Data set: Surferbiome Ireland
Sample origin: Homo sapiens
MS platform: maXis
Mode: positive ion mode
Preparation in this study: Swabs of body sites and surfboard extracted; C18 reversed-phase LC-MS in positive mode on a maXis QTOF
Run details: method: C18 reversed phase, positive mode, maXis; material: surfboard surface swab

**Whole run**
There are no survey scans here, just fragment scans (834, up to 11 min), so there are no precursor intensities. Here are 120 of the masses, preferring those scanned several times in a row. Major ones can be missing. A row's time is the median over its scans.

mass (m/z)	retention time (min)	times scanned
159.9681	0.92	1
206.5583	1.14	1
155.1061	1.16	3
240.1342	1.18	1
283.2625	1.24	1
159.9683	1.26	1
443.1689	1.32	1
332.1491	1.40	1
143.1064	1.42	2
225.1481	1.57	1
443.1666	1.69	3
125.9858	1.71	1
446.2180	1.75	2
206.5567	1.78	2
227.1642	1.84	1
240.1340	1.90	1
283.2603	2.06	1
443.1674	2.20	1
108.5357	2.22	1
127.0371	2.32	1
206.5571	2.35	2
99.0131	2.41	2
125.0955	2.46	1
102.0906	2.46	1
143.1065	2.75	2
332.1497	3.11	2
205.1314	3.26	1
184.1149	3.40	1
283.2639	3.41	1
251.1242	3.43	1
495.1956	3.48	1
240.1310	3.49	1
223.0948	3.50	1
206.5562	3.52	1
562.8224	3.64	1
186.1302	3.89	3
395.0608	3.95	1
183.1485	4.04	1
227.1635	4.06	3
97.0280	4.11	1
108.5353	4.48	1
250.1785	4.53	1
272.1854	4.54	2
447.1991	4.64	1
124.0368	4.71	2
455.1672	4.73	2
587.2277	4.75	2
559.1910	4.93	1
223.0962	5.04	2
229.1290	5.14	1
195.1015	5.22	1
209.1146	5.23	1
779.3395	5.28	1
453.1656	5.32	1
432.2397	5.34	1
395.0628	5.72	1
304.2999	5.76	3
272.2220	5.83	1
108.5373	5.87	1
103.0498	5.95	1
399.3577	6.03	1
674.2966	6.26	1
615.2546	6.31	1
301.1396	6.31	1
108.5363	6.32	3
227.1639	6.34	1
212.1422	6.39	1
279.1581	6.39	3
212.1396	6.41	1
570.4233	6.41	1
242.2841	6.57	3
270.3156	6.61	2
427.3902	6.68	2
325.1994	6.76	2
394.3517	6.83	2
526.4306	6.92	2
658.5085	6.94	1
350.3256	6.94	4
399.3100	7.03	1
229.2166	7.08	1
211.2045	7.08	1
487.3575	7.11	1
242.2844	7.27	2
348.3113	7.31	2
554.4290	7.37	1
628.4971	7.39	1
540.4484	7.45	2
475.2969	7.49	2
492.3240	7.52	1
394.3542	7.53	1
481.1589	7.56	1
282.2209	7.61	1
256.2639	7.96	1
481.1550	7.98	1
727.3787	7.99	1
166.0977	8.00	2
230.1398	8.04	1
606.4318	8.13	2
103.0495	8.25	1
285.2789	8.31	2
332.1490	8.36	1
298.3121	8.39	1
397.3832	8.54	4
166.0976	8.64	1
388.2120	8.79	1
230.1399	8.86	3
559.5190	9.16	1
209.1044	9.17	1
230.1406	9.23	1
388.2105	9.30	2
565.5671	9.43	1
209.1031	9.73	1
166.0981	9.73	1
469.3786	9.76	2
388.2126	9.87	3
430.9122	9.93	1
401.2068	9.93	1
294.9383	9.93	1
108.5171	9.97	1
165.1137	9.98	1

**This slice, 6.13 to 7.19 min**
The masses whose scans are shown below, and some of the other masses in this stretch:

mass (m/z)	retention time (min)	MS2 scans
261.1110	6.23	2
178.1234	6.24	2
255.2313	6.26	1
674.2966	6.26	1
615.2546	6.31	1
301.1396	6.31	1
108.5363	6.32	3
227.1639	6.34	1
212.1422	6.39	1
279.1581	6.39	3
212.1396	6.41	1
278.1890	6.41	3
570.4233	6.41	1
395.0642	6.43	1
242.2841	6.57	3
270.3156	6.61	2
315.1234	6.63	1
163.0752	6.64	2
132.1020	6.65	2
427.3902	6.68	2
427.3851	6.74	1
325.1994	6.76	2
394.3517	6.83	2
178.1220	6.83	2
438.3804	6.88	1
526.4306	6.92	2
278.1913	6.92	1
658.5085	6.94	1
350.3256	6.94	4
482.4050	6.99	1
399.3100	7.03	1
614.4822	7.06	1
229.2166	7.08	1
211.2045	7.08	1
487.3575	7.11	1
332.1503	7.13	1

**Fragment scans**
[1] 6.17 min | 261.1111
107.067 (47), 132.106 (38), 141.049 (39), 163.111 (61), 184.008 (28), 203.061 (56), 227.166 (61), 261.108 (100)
Tentative composition C13H18NaO4+. Another ion of the same compound would help confirm this.

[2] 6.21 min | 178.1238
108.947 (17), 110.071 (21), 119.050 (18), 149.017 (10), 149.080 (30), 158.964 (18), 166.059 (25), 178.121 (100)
Tentative composition C11H16NO+. This scan alone may not settle the call.

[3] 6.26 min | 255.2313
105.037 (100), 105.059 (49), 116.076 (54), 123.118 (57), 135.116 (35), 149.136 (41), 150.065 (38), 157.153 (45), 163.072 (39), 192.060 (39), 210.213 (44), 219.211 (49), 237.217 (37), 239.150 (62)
Ion formula C16H31O2+; adduct and structure open. This scan alone may not settle the call. Much of the strong signal is not assigned to this ion.

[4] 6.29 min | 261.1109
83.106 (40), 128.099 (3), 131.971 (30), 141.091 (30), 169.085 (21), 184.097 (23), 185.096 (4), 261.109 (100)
Tentative composition C13H18NaO4+. Another ion of the same compound would help confirm this.

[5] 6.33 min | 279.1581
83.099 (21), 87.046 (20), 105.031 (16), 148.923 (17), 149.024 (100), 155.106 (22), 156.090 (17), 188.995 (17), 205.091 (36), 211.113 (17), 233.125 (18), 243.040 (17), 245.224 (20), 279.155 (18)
Tentative composition C16H23O4+. This scan alone may not settle the call.

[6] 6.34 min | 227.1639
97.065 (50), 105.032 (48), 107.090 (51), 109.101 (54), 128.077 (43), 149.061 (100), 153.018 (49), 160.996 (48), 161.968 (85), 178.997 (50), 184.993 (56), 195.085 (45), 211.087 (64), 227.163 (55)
By mass alone: 109.101 C8H13+, 97.065 C6H9O+.

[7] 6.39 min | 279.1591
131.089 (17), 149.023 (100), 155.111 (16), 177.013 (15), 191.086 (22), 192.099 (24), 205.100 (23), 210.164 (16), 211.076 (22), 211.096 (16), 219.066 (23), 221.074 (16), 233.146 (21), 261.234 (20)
Ion C16H23O4+, likely [M+H]+ of C16H22O4; structure open.

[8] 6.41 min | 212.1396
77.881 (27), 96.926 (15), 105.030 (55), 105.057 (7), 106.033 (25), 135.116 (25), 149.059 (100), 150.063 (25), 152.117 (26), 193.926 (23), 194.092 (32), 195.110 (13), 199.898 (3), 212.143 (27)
Mass differences fit C2H4O2 to 152.117. By mass alone: 152.117 C8H14N3+.

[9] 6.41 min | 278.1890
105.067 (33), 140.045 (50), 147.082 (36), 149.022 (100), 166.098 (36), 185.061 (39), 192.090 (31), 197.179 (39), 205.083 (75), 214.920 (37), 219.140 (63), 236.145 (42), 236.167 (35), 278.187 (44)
Tentative composition C20H24N+. This scan alone may not settle the call. Much of the strong signal is not assigned to this ion.

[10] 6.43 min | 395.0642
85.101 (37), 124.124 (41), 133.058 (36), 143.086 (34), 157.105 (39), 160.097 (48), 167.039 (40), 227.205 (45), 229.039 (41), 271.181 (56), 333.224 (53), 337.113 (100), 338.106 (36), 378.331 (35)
By mass alone: 143.086 C11H11+, 85.101 C6H13+.

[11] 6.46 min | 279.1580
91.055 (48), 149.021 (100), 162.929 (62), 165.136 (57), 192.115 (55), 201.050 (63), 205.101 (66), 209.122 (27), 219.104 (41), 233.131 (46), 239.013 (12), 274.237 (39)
Tentative composition C16H23O4+. This scan alone may not settle the call. Much of the strong signal is not assigned to this ion.

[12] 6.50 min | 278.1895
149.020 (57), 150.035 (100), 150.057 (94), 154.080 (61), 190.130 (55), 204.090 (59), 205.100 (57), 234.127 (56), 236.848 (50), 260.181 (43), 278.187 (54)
Tentative composition C20H24N+. This scan alone may not settle the call.

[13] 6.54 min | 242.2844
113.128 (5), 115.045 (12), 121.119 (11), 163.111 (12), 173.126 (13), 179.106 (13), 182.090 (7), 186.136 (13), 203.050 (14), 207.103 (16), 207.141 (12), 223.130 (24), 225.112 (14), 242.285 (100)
Tentative composition C16H36N+. Much of the strong signal is not assigned to this ion.

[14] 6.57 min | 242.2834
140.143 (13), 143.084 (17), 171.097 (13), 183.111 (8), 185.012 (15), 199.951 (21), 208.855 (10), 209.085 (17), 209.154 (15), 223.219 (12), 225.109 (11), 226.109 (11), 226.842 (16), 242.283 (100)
Tentative composition C16H36N+. This scan alone may not settle the call. Much of the strong signal is not assigned to this ion.

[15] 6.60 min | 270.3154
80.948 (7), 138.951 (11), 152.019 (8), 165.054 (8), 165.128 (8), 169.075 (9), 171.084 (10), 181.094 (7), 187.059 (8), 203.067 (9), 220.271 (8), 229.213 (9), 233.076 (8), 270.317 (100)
Tentative composition C18H40N+.

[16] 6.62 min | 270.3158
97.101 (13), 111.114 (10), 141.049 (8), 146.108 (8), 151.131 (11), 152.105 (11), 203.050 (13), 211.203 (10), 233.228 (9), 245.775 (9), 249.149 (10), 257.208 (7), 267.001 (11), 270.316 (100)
Tentative composition C18H40N+.

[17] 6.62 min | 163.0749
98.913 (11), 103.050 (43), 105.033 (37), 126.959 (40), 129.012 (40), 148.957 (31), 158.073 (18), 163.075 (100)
Tentative composition C10H11O2+. May be an in-source fragment. Much of the strong signal is not assigned to this ion.

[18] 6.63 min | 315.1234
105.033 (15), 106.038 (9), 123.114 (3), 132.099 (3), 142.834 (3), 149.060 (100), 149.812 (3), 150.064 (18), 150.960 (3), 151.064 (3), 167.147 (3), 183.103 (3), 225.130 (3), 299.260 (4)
Ion C18H19O5+, likely [M+H]+ of C18H18O5; structure open. This scan alone may not settle the call. Estimated probability 0.77.
Fragment ions:
  149.060 = C9H9O2+
  105.033 = C7H5O+
Candidates for C18H18O5 [M+H]+, with the chance of each:
  Diethylene glycol dibenzoate, O=C(OCCOCCOC(=O)c1ccccc1)c1ccccc1 (15%)
  not listed (85%)

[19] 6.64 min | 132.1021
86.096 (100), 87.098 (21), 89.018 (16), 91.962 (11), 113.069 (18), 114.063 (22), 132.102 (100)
Ion C6H14NO2+, likely [M+H]+ of C6H13NO2; structure open. Estimated probability 0.96. Likely class: Carboxylic acids and derivatives.
Fragment ions:
  132.102 = C6H14NO2+ precursor
  86.096 = C5H12N+
Candidates for C6H13NO2 [M+H]+, with the chance of each:
  Leucine, CC(C)CC(N)C(=O)O (26%)
  Isoleucine, CCC(C)C(N)C(=O)O (4%)
  not listed (70%)

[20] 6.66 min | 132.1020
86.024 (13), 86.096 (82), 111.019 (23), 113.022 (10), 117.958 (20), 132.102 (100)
Ion C6H14NO2+, likely [M+H]+ of C6H13NO2; structure open. Estimated probability 0.93. Likely class: Carboxylic acids and derivatives.
Fragment ions:
  132.102 = C6H14NO2+ precursor
  86.096 = C5H12N+
Candidates for C6H13NO2 [M+H]+, with the chance of each:
  Isoleucine, CCC(C)C(N)C(=O)O (11%)
  Leucine, CC(C)CC(N)C(=O)O (5%)
  not listed (84%)

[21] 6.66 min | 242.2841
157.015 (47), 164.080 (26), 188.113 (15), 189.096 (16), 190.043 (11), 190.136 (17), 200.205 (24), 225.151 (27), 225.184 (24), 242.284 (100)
Tentative composition C16H36N+. Much of the strong signal is not assigned to this ion.

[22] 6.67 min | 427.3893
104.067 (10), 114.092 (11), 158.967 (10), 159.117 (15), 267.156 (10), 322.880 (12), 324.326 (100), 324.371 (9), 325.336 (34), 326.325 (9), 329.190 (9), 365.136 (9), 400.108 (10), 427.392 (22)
Tentative composition C25H51N2O3+. Estimated probability 0.51.
Fragment ions:
  427.392 = C25H51N2O3+ precursor
  324.326 = C21H42NO+
  159.117 = C12H15+
  114.092 = C6H12NO+
Candidates for C25H50N2O3 [M+H]+, with the chance of each:
  carboxymethyl-dimethyl-[3-(octadecanoylamino)propyl]azanium, CCCCCCCCCCCCCCCCCC(=O)NCCC[N+](C)(C)CC(=O)[O-] (36%)
  not listed (64%)

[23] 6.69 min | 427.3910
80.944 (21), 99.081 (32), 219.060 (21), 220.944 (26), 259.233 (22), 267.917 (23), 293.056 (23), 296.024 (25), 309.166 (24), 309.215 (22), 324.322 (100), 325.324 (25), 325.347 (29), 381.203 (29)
Tentative composition C25H51N2O3+. This spectrum alone may not be enough to confirm it. Much of the strong signal is not assigned to this ion.

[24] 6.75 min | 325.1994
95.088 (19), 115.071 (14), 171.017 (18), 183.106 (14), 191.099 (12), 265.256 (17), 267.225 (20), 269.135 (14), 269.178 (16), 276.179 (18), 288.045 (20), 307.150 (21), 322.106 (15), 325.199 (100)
Tentative composition C16H30NaO5+. Another ion of the same compound would help confirm this. Much of the strong signal is not assigned to this ion.

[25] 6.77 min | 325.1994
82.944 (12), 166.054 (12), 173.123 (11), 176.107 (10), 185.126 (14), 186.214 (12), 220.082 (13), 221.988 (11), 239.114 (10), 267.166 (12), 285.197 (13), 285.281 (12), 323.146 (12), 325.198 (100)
Tentative composition C16H30NaO5+. Another ion of the same compound would help confirm this. Much of the strong signal is not assigned to this ion.

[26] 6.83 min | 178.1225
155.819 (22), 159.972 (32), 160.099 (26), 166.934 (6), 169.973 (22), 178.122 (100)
Tentative composition C11H16NO+. This scan alone may not settle the call.

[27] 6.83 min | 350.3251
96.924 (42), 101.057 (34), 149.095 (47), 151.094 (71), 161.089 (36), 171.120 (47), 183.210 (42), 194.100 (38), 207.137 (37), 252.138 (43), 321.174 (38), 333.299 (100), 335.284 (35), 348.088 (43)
Tentative composition C19H44NO4+. This scan alone may not settle the call. Much of the strong signal is not assigned to this ion.

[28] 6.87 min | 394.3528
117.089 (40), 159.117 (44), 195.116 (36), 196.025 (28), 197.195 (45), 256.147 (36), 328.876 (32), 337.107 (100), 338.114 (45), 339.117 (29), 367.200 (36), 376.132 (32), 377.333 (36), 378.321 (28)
Tentative composition C21H48NO5+. This scan alone may not settle the call. Much of the strong signal is not assigned to this ion.

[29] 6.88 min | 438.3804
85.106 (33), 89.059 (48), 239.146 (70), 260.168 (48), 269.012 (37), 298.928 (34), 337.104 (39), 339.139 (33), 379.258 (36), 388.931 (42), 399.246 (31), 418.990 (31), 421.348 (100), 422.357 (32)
Tentative composition C23H52NO6+. This scan alone may not settle the call. Much of the strong signal is not assigned to this ion.

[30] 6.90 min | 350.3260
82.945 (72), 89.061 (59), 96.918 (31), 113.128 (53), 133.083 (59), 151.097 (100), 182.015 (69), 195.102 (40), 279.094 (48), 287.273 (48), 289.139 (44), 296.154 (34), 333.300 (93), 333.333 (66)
Likely 2-[2-(2-tridecoxyethoxy)ethoxy]ethanol, CCCCCCCCCCCCCOCCOCCOCCO or a close isomer (C19H40O4, [M+NH4]+). Much of the strong signal is not assigned to this ion.

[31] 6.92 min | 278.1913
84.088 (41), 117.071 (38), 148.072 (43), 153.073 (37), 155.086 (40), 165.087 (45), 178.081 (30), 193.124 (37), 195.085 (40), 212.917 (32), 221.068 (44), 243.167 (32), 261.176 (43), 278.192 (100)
Tentative composition C20H24N+. Much of the strong signal is not assigned to this ion.

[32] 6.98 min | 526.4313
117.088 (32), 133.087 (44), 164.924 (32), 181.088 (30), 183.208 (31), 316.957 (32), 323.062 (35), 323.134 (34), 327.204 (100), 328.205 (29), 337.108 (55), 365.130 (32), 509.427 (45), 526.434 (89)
Tentative composition C27H60NO8+. This scan alone may not settle the call. Much of the strong signal is not assigned to this ion.

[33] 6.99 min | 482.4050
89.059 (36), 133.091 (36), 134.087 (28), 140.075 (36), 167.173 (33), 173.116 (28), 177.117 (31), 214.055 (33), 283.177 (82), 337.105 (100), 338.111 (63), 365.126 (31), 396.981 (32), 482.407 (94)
Tentative composition C25H56NO7+. This spectrum alone may not be enough to confirm it. Much of the strong signal is not assigned to this ion.

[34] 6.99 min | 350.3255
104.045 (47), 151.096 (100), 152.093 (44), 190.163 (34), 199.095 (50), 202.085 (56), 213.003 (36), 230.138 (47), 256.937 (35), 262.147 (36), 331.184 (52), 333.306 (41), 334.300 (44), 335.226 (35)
Tentative composition C19H44NO4+. This scan alone may not settle the call. Much of the strong signal is not assigned to this ion.

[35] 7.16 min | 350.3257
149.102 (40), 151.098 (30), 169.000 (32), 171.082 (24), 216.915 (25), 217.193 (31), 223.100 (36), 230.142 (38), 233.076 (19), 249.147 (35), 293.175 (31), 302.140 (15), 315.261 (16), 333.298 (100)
Tentative composition C19H44NO4+. This scan alone may not settle the call. Much of the strong signal is not assigned to this ion.

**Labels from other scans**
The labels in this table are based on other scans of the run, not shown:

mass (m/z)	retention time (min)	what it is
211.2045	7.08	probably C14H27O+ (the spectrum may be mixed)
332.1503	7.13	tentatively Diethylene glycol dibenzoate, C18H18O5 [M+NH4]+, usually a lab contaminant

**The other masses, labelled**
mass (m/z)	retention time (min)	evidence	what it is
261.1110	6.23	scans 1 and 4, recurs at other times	tentatively C13H18NaO4+ (perhaps background, or a peak's tail)
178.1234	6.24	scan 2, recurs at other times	tentatively C11H16NO+ (perhaps background, or a peak's tail)
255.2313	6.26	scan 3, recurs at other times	probably C16H31O2+ (the spectrum may be mixed) (perhaps background, or a peak's tail)
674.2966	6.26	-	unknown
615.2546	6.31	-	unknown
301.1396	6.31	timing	probably [M+Na]+ of the molecule that gives 279.1581 (C16H22O4)
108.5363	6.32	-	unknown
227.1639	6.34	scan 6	unknown
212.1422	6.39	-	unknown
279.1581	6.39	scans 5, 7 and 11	probably C16H22O4 [M+H]+
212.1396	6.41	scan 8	unknown
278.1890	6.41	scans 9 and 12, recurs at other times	tentatively C20H24N+ (the spectrum may be mixed) (perhaps background, or a peak's tail)
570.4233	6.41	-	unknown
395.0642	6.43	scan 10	unknown
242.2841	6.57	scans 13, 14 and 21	tentatively C16H36N+ (the spectrum may be mixed)
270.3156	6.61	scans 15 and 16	tentatively C18H40N+
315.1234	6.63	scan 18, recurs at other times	probably C18H18O5 [M+H]+ (perhaps background, or a peak's tail)
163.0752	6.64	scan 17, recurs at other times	tentatively C10H11O2+ (the spectrum may be mixed) (perhaps background, or a peak's tail)
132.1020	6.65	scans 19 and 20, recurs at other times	probably C6H13NO2 [M+H]+ (perhaps background, or a peak's tail)
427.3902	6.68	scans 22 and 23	tentatively C25H51N2O3+
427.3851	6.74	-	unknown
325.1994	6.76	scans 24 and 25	tentatively C16H30NaO5+ (the spectrum may be mixed)
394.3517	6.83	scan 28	tentatively C21H48NO5+ (the spectrum may be mixed), in a PEG-type series, so probably a contaminant
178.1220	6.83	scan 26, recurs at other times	tentatively C11H16NO+ (perhaps background, or a peak's tail)
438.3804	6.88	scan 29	tentatively C23H52NO6+ (the spectrum may be mixed), in a PEG-type series, so probably a contaminant
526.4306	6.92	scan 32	tentatively C27H60NO8+ (the spectrum may be mixed), in a PEG-type series, so probably a contaminant
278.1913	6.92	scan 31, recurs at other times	tentatively C20H24N+ (the spectrum may be mixed) (perhaps background, or a peak's tail)
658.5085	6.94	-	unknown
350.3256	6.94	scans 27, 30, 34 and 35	likely 2-[2-(2-tridecoxyethoxy)ethoxy]ethanol or an isomer, C19H40O4 [M+NH4]+ (the spectrum may be mixed), usually a lab contaminant
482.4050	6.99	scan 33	tentatively C25H56NO7+ (the spectrum may be mixed), in a PEG-type series, so probably a contaminant
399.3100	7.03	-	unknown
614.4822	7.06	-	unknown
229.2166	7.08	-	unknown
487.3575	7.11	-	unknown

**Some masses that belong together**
- At 6.39 min, 2 masses probably come from one molecule, C16H22O4: 279.1581 [M+H]+ and 301.1396 [M+Na]+.